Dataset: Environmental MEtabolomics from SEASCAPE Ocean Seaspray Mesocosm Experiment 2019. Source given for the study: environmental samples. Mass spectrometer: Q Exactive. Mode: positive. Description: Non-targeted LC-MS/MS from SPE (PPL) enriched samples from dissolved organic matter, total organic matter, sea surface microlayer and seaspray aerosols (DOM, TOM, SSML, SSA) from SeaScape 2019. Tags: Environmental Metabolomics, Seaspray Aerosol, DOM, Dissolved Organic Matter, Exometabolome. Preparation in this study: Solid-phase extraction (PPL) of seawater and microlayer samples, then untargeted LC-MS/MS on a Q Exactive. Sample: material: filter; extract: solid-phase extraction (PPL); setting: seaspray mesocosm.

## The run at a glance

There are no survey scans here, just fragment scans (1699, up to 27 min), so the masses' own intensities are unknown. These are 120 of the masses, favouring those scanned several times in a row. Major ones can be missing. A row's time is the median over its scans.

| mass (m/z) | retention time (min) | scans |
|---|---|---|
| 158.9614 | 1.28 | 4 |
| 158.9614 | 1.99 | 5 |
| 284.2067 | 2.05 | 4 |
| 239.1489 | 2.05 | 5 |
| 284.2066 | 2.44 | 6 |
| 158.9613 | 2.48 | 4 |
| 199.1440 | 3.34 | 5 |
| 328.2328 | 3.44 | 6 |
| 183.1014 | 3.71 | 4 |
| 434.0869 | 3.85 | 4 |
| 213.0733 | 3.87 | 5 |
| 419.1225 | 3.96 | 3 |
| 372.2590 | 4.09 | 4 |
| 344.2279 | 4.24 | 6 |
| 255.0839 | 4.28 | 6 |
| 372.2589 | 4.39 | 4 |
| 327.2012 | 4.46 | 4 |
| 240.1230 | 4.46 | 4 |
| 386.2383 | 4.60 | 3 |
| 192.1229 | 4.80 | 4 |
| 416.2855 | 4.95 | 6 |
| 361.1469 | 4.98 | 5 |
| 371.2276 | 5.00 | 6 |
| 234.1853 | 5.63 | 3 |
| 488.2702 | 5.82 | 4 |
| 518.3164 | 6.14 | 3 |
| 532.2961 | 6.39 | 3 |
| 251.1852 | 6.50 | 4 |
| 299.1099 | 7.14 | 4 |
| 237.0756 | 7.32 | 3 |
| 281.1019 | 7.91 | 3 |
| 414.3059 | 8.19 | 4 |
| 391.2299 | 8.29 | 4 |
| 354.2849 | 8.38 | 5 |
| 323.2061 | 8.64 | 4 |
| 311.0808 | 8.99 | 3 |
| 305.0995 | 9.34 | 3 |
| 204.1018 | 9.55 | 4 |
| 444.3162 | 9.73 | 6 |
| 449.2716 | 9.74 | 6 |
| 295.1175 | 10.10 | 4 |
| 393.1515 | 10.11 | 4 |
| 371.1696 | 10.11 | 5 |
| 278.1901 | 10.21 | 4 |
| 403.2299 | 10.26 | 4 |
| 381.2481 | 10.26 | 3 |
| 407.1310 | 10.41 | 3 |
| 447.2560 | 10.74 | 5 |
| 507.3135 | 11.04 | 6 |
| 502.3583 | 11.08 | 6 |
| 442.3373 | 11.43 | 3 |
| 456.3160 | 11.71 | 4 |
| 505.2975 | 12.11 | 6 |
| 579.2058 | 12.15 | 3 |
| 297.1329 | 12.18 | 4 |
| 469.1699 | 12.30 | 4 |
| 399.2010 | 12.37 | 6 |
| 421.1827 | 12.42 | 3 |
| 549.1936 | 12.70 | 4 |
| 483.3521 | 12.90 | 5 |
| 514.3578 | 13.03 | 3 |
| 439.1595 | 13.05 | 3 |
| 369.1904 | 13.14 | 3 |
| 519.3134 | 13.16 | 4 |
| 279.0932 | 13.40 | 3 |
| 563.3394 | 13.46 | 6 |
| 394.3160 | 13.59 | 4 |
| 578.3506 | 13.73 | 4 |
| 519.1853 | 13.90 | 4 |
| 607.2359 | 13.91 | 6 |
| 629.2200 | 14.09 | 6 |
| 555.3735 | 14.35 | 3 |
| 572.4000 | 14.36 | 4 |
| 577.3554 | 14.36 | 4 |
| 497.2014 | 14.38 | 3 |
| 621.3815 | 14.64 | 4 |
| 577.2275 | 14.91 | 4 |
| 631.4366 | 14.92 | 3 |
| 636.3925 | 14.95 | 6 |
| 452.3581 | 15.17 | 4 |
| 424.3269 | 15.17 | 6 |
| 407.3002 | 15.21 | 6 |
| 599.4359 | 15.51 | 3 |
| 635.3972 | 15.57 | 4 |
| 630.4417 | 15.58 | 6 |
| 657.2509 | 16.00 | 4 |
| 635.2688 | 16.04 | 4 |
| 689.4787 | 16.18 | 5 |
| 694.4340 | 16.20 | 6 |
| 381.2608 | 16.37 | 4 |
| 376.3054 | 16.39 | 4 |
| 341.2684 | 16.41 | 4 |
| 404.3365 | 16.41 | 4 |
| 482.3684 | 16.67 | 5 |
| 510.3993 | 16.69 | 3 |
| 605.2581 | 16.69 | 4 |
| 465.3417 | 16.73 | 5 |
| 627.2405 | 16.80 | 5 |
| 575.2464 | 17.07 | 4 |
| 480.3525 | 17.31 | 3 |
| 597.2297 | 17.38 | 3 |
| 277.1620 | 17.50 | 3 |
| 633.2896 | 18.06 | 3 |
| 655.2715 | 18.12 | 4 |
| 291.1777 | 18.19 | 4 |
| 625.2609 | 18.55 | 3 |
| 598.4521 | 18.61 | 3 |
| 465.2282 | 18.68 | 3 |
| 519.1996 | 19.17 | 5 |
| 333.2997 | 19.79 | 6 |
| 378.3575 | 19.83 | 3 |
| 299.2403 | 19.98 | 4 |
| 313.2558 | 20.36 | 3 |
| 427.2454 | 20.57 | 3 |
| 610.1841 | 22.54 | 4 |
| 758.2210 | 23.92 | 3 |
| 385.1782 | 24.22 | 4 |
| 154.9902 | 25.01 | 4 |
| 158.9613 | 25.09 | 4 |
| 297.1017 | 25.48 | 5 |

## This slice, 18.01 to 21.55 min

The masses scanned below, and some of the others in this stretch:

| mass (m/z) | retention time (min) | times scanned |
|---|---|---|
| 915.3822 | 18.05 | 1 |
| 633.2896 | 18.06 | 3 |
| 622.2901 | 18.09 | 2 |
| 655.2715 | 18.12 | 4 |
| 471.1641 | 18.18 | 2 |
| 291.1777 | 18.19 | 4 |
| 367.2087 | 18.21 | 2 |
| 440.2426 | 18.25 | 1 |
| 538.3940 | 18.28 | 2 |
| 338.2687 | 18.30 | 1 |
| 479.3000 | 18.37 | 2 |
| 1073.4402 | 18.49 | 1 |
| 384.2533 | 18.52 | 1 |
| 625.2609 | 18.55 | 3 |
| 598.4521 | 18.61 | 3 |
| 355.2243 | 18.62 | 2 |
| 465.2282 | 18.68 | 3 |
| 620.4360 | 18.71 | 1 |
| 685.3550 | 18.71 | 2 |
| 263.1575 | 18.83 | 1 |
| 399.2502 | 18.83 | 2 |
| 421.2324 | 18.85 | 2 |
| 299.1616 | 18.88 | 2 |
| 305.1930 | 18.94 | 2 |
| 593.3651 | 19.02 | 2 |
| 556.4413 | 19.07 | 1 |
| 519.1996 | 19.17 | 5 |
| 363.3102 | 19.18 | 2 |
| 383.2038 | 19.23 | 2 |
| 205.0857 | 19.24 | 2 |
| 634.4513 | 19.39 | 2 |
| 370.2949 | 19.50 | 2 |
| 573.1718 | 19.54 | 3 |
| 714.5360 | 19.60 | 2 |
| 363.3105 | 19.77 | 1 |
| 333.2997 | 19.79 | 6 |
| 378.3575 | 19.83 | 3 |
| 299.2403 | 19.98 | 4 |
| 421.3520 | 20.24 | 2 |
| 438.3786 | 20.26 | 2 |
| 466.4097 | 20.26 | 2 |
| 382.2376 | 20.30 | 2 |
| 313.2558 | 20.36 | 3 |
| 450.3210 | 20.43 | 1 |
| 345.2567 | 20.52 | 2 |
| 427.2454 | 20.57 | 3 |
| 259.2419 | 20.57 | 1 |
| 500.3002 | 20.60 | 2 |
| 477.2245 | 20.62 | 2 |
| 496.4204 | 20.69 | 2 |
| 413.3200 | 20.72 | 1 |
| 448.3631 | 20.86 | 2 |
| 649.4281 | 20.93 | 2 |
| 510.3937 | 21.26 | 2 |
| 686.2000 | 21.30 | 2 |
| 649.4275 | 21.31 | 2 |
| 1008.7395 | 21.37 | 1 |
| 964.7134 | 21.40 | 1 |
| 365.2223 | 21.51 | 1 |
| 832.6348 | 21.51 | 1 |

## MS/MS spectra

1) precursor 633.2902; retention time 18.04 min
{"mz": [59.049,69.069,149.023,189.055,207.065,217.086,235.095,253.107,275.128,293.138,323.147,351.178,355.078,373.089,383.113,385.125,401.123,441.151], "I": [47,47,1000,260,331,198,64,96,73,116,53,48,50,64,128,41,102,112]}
Best ion formula, uncertain: C33H45O12+. Confidence 0.58.
Annotated peaks: 59.049 C3H7O+ | 69.069 C5H9+ | 149.023 C8H5O3+ | 189.055 C11H9O3+ | 207.065 C11H11O4+ | 217.086 C13H13O3+ | 235.095 C13H15O4+ | 253.107 C13H17O5+ | 275.128 C16H19O4+ | 293.138 C16H21O5+ | 383.113 C21H19O7+ | 401.123 C21H21O8+

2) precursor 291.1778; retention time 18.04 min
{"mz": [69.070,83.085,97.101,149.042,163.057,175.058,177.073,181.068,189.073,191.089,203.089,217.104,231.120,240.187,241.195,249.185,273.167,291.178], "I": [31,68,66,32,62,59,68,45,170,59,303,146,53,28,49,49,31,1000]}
Best ion formula, uncertain: C18H27OS+. Confidence 0.90.
Annotated peaks: 69.070 C5H9+ | 83.085 C6H11+ | 97.101 C7H13+ loss of C11H14OS | 149.042 C9H9S+ loss of C9H18O | 163.057 C10H11S+ loss of C8H16O | 175.058 C11H11S+ loss of C7H16O | 177.073 C11H13S+ loss of C7H14O | 181.068 C10H13OS+ loss of C8H14 | 189.073 C12H13S+ loss of C6H14O | 191.089 C12H15S+ loss of C6H12O | 203.089 C13H15S+ loss of C5H12O | 217.104 C14H17S+ loss of C4H10O | 231.120 C15H19S+ loss of C3H8O | 241.195 C18H25+ loss of H2OS | 273.167 C18H25S+ loss of H2O | 291.178 C18H27OS+ (precursor)

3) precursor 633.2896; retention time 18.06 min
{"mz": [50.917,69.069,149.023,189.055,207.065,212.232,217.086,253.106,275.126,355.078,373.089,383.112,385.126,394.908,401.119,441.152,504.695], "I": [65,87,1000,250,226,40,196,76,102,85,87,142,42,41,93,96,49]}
Best ion formula, uncertain: C33H45O12+. Confidence 0.58.
Annotated peaks: 69.069 C5H9+ | 149.023 C8H5O3+ | 189.055 C11H9O3+ | 207.065 C11H11O4+ | 217.086 C13H13O3+ | 253.106 C13H17O5+ | 383.112 C21H19O7+

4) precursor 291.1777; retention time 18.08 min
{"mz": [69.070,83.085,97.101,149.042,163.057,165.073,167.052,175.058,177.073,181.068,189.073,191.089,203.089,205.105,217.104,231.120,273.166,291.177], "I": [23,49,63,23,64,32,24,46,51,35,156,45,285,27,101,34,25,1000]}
Best ion formula, uncertain: C18H27OS+. Confidence 0.82.
Annotated peaks: 69.070 C5H9+ | 83.085 C6H11+ | 97.101 C7H13+ loss of C11H14OS | 149.042 C9H9S+ loss of C9H18O | 163.057 C10H11S+ loss of C8H16O | 165.073 C10H13S+ loss of C8H14O | 167.052 C9H11OS+ loss of C9H16 | 175.058 C11H11S+ loss of C7H16O | 177.073 C11H13S+ loss of C7H14O | 181.068 C10H13OS+ loss of C8H14 | 189.073 C12H13S+ loss of C6H14O | 191.089 C12H15S+ loss of C6H12O | 203.089 C13H15S+ loss of C5H12O | 205.105 C13H17S+ loss of C5H10O | 217.104 C14H17S+ loss of C4H10O | 231.120 C15H19S+ loss of C3H8O | 273.166 C18H25S+ loss of H2O | 291.177 C18H27OS+ (precursor)

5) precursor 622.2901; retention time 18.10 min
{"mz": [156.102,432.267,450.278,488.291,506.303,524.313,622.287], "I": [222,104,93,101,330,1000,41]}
Losses from the precursor: H3PO4 to 524.313. By mass alone: 156.102 C8H14NO2+.

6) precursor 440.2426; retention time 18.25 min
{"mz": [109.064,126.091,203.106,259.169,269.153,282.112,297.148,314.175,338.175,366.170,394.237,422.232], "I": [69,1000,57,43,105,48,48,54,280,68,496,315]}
Composition C26H34NO5+; not identified further. Confidence 0.99.
Annotated peaks: 109.064 C7H9O+ | 126.091 C7H12NO+ | 203.106 C13H15O2+ | 259.169 C17H23O2+ loss of C9H11NO3 | 269.153 C18H21O2+ loss of C8H13NO3 | 282.112 C17H16NO3+ loss of C9H18O2 | 297.148 C19H21O3+ loss of C7H13NO2 | 314.175 C19H24NO3+ loss of C7H10O2 | 338.175 C21H24NO3+ loss of C5H10O2 | 366.170 C22H24NO4+ loss of C4H10O | 394.237 C25H32NO3+ loss of CH2O2 | 422.232 C26H32NO4+ loss of H2O

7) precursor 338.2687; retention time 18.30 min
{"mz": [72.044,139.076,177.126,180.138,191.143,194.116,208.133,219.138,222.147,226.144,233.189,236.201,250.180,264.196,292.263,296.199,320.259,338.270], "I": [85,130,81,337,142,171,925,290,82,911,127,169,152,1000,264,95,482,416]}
Ion C20H36NO3+, likely [M+H]+ of C20H35NO3; structure open. Confidence 0.83.
Annotated peaks: 72.044 C3H6NO+ | 139.076 C8H11O2+ loss of C12H25NO | 180.138 C11H18NO+ loss of C9H18O2 | 191.143 C13H19O+ loss of C7H17NO2 | 194.116 C11H16NO2+ loss of C9H20O | 208.133 C12H18NO2+ loss of C8H18O | 226.144 C12H20NO3+ loss of C8H16 | 233.189 C16H25O+ loss of C4H11NO2 | 236.201 C15H26NO+ loss of C5H10O2 | 250.180 C15H24NO2+ loss of C5H12O | 264.196 C16H26NO2+ loss of C4H10O | 292.263 C19H34NO+ loss of CH2O2 | 320.259 C20H34NO2+ loss of H2O | 338.270 C20H36NO3+ (precursor)

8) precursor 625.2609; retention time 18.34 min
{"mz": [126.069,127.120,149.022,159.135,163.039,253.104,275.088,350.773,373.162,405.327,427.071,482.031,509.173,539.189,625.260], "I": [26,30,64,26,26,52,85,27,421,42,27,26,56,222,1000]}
Ion C32H42NaO11+, likely [M+Na]+ of C32H42O11; structure open. Confidence 0.72.
Annotated peaks: 149.022 C8H5O3+ | 163.039 C9H7O3+ | 253.104 C11H18NaO5+ | 373.162 C19H26NaO6+ | 625.260 C32H42NaO11+ (precursor)

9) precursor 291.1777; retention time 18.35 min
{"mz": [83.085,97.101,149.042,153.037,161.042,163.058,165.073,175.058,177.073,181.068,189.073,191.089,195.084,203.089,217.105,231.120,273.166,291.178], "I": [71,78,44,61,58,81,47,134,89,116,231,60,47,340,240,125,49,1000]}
Best ion formula, uncertain: C18H27OS+. Confidence 0.90.
Annotated peaks: 83.085 C6H11+ | 97.101 C7H13+ loss of C11H14OS | 149.042 C9H9S+ loss of C9H18O | 153.037 C8H9OS+ loss of C10H18 | 161.042 C10H9S+ loss of C8H18O | 163.058 C10H11S+ loss of C8H16O | 165.073 C10H13S+ loss of C8H14O | 175.058 C11H11S+ loss of C7H16O | 177.073 C11H13S+ loss of C7H14O | 181.068 C10H13OS+ loss of C8H14 | 189.073 C12H13S+ loss of C6H14O | 191.089 C12H15S+ loss of C6H12O | 195.084 C11H15OS+ loss of C7H12 | 203.089 C13H15S+ loss of C5H12O | 217.105 C14H17S+ loss of C4H10O | 231.120 C15H19S+ loss of C3H8O | 273.166 C18H25S+ loss of H2O | 291.178 C18H27OS+ (precursor)

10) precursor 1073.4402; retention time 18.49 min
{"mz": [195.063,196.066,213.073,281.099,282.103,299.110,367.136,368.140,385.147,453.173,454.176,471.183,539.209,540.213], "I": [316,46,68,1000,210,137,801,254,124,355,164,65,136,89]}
Ion C48H74NaO25+, likely [M+Na]+ of C48H74O25; structure open. Confidence 0.91.
Annotated peaks: 195.063 C8H12NaO4+ | 213.073 C8H14NaO5+ | 281.099 C12H18NaO6+ | 299.110 C12H20NaO7+ | 367.136 C16H24NaO8+ | 385.147 C16H26NaO9+ | 453.173 C20H30NaO10+ | 471.183 C20H32NaO11+
Chance of each structure for C48H74O25 [M+Na]+: CC(O)CC(=O)OC(C)CC(=O)OC(C)CC(=O)OC(C)CC(=O)OC(C)CC(=O)OC(C)CC(=O)OC(C)CC(=O)OC(C)CC(=O)OC(C)CC(=O)OC(C)CC(=O)OC(C)CC(=O)OC(C)CC(=O)O (in silico) 0.22 | something else 0.78

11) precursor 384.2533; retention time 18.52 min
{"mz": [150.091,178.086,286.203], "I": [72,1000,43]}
Ion C24H34NO3+, likely [M+H]+ of C24H33NO3; structure open. Confidence 0.93.
Annotated peaks: 150.091 C9H12NO+ | 178.086 C10H12NO2+

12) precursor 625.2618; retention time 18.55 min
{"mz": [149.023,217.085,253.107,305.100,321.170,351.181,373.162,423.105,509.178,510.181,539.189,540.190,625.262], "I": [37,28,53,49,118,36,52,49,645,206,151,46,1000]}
Ion C32H42NaO11+, likely [M+Na]+ of C32H42O11; structure open. Confidence 0.86.
Annotated peaks: 149.023 C8H5O3+ | 217.085 C13H13O3+ | 253.107 C13H17O5+ | 305.100 C14H18NaO6+ | 321.170 C18H25O5+ | 373.162 C19H26NaO6+ | 423.105 C21H20NaO8+ | 509.178 C26H30NaO9+ loss of C6H12O2 | 625.262 C32H42NaO11+ (precursor)

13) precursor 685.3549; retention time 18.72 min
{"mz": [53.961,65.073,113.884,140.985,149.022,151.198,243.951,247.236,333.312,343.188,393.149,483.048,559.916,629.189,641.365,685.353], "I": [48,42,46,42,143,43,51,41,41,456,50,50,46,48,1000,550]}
Ion C36H54NaO11+, likely [M+Na]+ of C36H54O11; structure open. This scan alone may not settle the call. Confidence 0.88.
Annotated peaks: 149.022 C8H5O3+ | 333.312 C21H42NaO+ | 343.188 C19H28NaO4+ | 641.365 C35H54NaO9+ loss of CO2 | 685.353 C36H54NaO11+ (precursor)

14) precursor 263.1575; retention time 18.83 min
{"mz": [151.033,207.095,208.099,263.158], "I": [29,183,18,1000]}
Ion C15H23N2S+, likely [M+H]+ of C15H22N2S; structure open. Confidence 0.93.
Annotated peaks: 151.033 C7H7N2S+ loss of C8H16 | 207.095 C11H15N2S+ loss of C4H8 | 263.158 C15H23N2S+ (precursor)
Chance of each structure for C15H22N2S [M+H]+: N,N-dibutyl-1,3-benzothiazol-2-amine, CCCCN(CCCC)c1nc2ccccc2s1 0.49 | 1-butyl-2-butylsulfanylbenzimidazole, CCCCSc1nc2ccccc2n1CCCC 0.03 | something else 0.48

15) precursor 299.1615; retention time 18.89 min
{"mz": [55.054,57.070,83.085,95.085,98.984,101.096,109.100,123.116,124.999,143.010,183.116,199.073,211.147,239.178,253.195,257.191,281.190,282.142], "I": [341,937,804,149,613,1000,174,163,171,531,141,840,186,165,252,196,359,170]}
Tentatively Bis(2-butoxyethyl) hydrogen phosphate, CCCCOCCOP(=O)(O)OCCOCCCC (C12H27O6P, [M+H]+). Confidence 0.68.
Annotated peaks: 55.054 C4H7+ | 57.070 C4H9+ | 83.085 C6H11+ | 95.085 C7H11+ | 98.984 H4O4P+ | 101.096 C6H13O+ loss of C6H15O5P | 109.100 C8H13+ | 123.116 C9H15+ | 124.999 C2H6O4P+ loss of C10H22O2 | 143.010 C2H8O5P+ loss of C10H20O | 199.073 C6H16O5P+ loss of C6H12O
Chance of each structure for C12H27O6P [M+H]+: Bis(2-butoxyethyl) hydrogen phosphate, CCCCOCCOP(=O)(O)OCCOCCCC 0.68 | something else 0.32

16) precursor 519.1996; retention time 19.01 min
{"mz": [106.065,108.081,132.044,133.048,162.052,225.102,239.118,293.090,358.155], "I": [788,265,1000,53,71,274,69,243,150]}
Ion C29H26F3N4O2+, likely [M+H]+ of C29H25F3N4O2; structure open. Confidence 0.85.
Annotated peaks: 106.065 C7H8N+ | 108.081 C7H10N+ | 132.044 C8H6NO+ | 162.052 C7H7F3N+ | 293.090 C15H12F3N2O+ | 358.155 C22H20N3O2+ loss of C7H6F3N

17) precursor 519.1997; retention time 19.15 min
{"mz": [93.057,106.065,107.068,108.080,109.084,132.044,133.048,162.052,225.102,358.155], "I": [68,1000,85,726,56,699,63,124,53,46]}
Ion C29H26F3N4O2+, likely [M+H]+ of C29H25F3N4O2; structure open. Confidence 0.86. Class: Benzene and substituted derivatives.
Annotated peaks: 106.065 C7H8N+ | 108.080 C7H10N+ | 132.044 C8H6NO+ | 162.052 C7H7F3N+ | 225.102 C14H13N2O+ | 358.155 C22H20N3O2+ loss of C7H6F3N

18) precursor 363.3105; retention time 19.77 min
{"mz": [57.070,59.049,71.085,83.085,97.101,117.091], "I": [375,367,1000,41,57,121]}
Ion C20H43O5+, likely [M+H]+ of C20H42O5; structure open. Confidence 0.97.
Annotated peaks: 57.070 C4H9+ | 59.049 C3H7O+ | 71.085 C5H11+ | 83.085 C6H11+ | 97.101 C7H13+ | 117.091 C6H13O2+
Chance of each structure for C20H42O5 [M+H]+: CCCCC(CC)COCC(C)OCC(C)OCC(C)OCC(C)O 0.17 | CCCCCCCCOCC(C)OCC(C)OCC(C)OCC(C)O 0.14 | 3,6,9,12-Tetraoxatetracosan-1-ol, CCCCCCCCCCCCOCCOCCOCCOCCO 0.07 | 2-[2-[2-(2-octoxypropoxy)propoxy]propoxy]propan-1-ol, CCCCCCCCOC(C)COC(C)COC(C)COC(C)CO 0.04 | CCCCC(CC)COC(C)COC(C)COC(C)COC(C)CO 0.03 | something else 0.55

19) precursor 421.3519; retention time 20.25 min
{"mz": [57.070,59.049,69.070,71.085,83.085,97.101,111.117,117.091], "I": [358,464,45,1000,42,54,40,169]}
Ion C23H49O6+, likely [M+H]+ of C23H48O6; structure open. Confidence 0.98.
Annotated peaks: 57.070 C4H9+ | 59.049 C3H7O+ | 69.070 C5H9+ | 71.085 C5H11+ | 83.085 C6H11+ | 97.101 C7H13+ | 111.117 C8H15+ | 117.091 C6H13O2+
Chance of each structure for C23H48O6 [M+H]+: CCCCCCCCOCC(C)OCC(C)OCC(C)OCC(C)OCC(C)O (in silico) 0.08 | CCCCCCCCOC(C)COC(C)COC(C)COC(C)COC(C)CO 0.06 | CCCCC(CC)COCC(C)OCC(C)OCC(C)OCC(C)OCC(C)O (in silico) 0.06 | CCCCC(CC)COC(C)COC(C)COC(C)COC(C)COC(C)CO 0.03 | something else 0.77

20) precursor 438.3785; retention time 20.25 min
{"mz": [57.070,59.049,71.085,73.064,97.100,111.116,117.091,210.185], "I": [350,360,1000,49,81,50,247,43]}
Appears at about the same time as scan 19, and together they fit one molecule, C23H48O6, as [M+H]+ there and [M+NH4]+ here. The ion is then C23H52NO6+.
Annotated peaks: 57.070 C4H9+ | 59.049 C3H7O+ | 71.085 C5H11+ | 73.064 C4H9O+ | 97.100 C7H13+ | 111.116 C8H15+ | 117.091 C6H13O2+ | 210.185 C13H24NO+

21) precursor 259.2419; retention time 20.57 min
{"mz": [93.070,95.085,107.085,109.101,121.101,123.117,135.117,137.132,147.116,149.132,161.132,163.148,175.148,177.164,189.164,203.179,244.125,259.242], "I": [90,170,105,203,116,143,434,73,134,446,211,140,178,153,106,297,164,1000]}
Composition C19H31+; not identified further. Confidence 1.00.
Annotated peaks: 93.070 C7H9+ loss of C12H22 | 95.085 C7H11+ loss of C12H20 | 107.085 C8H11+ loss of C11H20 | 109.101 C8H13+ loss of C11H18 | 121.101 C9H13+ loss of C10H18 | 123.117 C9H15+ loss of C10H16 | 135.117 C10H15+ loss of C9H16 | 137.132 C10H17+ loss of C9H14 | 147.116 C11H15+ loss of C8H16 | 149.132 C11H17+ loss of C8H14 | 161.132 C12H17+ loss of C7H14 | 163.148 C12H19+ loss of C7H12 | 175.148 C13H19+ loss of C6H12 | 177.164 C13H21+ loss of C6H10 | 189.164 C14H21+ loss of C5H10 | 203.179 C15H23+ loss of C4H8 | 259.242 C19H31+ (precursor)

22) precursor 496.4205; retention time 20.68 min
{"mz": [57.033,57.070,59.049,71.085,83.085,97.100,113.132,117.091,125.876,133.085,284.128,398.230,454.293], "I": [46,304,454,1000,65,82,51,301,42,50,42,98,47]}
Ion C26H58NO7+, likely [M+NH4]+ of C26H54O7; structure open. Confidence 0.94. Class: Organooxygen compounds.
Annotated peaks: 57.033 C3H5O+ | 57.070 C4H9+ | 59.049 C3H7O+ | 71.085 C5H11+ | 83.085 C6H11+ | 97.100 C7H13+ | 113.132 C8H17+ | 117.091 C6H13O2+
Chance of each structure for C26H54O7 [M+NH4]+: CCCCCCCCOCC(C)OCC(C)OCC(C)OCC(C)OCC(C)OCC(C)O (in silico) 0.14 | CCCCC(CC)COCC(C)OCC(C)OCC(C)OCC(C)OCC(C)OCC(C)O (in silico) 0.06 | CCCCCCCCOC(C)COC(C)COC(C)COC(C)COC(C)COC(C)CO 0.04 | something else 0.76

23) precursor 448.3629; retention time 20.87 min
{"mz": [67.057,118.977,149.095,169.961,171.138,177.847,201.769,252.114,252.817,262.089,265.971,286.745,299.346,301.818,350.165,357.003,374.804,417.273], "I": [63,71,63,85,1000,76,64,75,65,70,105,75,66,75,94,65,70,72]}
Composition C24H50NO6+; not identified further. Confidence 0.94.
Annotated peaks: 149.095 C10H13O+ | 171.138 C10H19O2+

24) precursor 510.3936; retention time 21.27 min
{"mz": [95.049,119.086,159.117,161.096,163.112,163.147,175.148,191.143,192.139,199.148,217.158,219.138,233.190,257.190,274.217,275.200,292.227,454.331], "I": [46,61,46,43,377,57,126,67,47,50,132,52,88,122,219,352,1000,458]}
Best ion formula, uncertain: C33H52NO3+. Confidence 0.82.
Annotated peaks: 95.049 C6H7O+ | 119.086 C9H11+ | 159.117 C12H15+ | 161.096 C11H13O+ | 163.112 C11H15O+ | 163.147 C12H19+ | 175.148 C13H19+ | 191.143 C13H19O+ | 192.139 C12H18NO+ | 199.148 C15H19+ | 217.158 C15H21O+ | 219.138 C14H19O2+ | 233.190 C16H25O+ | 257.190 C18H25O+ | 274.217 C18H28NO+ | 275.200 C18H27O2+ | 292.227 C18H30NO2+ | 454.331 C29H44NO3+ loss of C4H8

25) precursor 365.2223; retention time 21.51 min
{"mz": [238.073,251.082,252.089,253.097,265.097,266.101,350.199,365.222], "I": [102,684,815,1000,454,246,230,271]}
Ion C23H29N2O2+, likely [M+H]+ of C23H28N2O2; structure open. Confidence 0.99.
Annotated peaks: 238.073 C14H10N2O2+• | 251.082 C15H11N2O2+ loss of C8H18 | 252.089 C15H12N2O2+• | 253.097 C15H13N2O2+ loss of C8H16 | 265.097 C16H13N2O2+ loss of C7H16 | 350.199 C22H26N2O2+• | 365.222 C23H29N2O2+ (precursor)
Chance of each structure for C23H28N2O2 [M+H]+: 1-(methylamino)-4-(octylamino)anthracene-9,10-dione, CCCCCCCCNc1ccc(NC)c2c1C(=O)c1ccccc1C2=O 0.47 | 1-(2-ethylhexylamino)-4-(methylamino)anthracene-9,10-dione, CCCCC(CC)CNc1ccc(NC)c2c1C(=O)c1ccccc1C2=O 0.18 | something else 0.35

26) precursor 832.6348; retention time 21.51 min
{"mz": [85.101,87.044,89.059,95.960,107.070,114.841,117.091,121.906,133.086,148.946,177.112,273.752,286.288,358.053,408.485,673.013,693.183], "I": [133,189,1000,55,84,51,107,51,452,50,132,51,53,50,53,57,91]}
Ion C42H90NO14+, likely [M+NH4]+ of C42H86O14; structure open. Confidence 0.92.
Annotated peaks: 85.101 C6H13+ | 87.044 C4H7O2+ | 89.059 C4H9O2+ | 107.070 C4H11O3+ | 117.091 C6H13O2+ | 133.086 C6H13O3+ | 177.112 C8H17O4+

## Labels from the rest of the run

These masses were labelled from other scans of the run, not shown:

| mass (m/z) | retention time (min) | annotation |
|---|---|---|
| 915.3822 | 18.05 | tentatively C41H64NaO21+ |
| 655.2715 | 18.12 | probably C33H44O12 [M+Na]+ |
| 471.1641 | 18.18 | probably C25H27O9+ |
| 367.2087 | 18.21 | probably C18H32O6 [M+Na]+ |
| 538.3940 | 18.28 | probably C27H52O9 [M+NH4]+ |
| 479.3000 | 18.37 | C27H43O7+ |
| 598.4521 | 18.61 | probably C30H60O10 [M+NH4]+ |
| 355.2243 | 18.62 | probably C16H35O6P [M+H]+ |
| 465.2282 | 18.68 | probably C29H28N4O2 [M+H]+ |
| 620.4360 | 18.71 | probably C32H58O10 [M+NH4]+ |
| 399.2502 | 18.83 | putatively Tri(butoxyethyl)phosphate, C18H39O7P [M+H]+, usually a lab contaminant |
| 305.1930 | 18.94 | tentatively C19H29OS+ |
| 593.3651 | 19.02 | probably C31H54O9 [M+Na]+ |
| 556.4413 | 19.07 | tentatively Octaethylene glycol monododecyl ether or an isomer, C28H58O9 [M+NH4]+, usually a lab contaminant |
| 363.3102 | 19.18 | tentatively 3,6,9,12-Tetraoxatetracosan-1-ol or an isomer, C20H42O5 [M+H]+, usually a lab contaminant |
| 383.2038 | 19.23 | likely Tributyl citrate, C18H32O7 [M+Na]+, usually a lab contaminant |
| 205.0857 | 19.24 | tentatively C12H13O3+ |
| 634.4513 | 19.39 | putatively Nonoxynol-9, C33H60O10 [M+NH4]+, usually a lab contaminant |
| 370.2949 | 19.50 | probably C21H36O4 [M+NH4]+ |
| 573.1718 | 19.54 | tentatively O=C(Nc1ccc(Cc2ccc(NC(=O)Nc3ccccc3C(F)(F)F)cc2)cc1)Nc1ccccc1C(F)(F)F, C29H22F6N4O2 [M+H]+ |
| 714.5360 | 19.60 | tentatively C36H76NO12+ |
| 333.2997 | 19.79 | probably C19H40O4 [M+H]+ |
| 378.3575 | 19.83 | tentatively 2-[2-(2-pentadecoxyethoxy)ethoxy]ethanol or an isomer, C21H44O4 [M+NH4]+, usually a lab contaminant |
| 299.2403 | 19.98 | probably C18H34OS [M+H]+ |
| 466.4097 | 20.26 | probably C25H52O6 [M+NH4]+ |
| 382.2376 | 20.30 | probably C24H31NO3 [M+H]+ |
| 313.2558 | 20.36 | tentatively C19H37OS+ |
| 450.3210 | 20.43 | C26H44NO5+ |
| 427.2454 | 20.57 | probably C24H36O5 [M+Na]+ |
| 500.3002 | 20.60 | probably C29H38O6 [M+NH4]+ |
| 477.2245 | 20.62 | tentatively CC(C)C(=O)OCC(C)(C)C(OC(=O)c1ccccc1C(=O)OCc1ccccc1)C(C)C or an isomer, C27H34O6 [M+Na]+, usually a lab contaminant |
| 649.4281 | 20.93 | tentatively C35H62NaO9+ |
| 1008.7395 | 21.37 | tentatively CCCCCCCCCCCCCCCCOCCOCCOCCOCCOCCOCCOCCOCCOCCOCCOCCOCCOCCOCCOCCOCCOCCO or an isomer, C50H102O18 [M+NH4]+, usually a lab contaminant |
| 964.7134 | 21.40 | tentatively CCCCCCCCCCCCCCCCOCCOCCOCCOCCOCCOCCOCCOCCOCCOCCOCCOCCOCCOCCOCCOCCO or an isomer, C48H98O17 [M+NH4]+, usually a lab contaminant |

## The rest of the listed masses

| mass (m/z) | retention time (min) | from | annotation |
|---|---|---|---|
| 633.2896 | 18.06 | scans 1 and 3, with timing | probably [M+H]+ of the molecule that gives 655.2715 (C33H44O12) |
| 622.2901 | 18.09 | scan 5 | unlabelled |
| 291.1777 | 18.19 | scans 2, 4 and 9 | tentatively C18H27OS+ |
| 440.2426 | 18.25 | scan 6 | C26H34NO5+ |
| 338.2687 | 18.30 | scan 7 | probably C20H35NO3 [M+H]+ |
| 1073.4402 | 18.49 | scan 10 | probably C48H74O25 [M+Na]+ |
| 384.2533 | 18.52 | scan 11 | probably C24H33NO3 [M+H]+ |
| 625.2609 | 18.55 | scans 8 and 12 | probably C32H42O11 [M+Na]+ |
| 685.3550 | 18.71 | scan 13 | probably C36H54O11 [M+Na]+ |
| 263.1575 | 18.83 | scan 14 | probably C15H22N2S [M+H]+ |
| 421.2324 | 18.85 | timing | probably [M+Na]+ of the molecule that gives 399.2502 (putatively Tri(butoxyethyl)phosphate), usually a lab contaminant |
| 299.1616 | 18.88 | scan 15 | tentatively Bis(2-butoxyethyl) hydrogen phosphate, C12H27O6P [M+H]+, usually a lab contaminant |
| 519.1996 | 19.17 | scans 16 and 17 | probably C29H25F3N4O2 [M+H]+ |
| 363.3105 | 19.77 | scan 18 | probably C20H42O5 [M+H]+ |
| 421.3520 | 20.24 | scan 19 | probably C23H48O6 [M+H]+ |
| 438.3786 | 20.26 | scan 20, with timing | probably [M+NH4]+ of the molecule that gives 421.3520 (C23H48O6) |
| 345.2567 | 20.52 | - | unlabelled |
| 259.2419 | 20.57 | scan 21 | C19H31+ |
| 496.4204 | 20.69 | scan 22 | probably C26H54O7 [M+NH4]+ |
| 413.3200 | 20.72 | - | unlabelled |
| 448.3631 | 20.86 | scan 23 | C24H50NO6+ |
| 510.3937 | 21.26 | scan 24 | tentatively C33H52NO3+ |
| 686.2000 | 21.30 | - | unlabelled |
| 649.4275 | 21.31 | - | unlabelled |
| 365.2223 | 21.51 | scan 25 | probably C23H28N2O2 [M+H]+ |
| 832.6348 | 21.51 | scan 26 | probably C42H86O14 [M+NH4]+ |

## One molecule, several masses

- At 18.12 min, 2 masses probably come from one molecule, C33H44O12: 655.2715 [M+Na]+ and 633.2896 [M+H]+.
- At 18.83 min, 2 masses probably come from one molecule, putatively Tri(butoxyethyl)phosphate (C18H39O7P), usually a lab contaminant: 399.2502 [M+H]+ and 421.2324 [M+Na]+.
- At 20.24 min, 2 masses probably come from one molecule, C23H48O6: 421.3520 [M+H]+ and 438.3786 [M+NH4]+.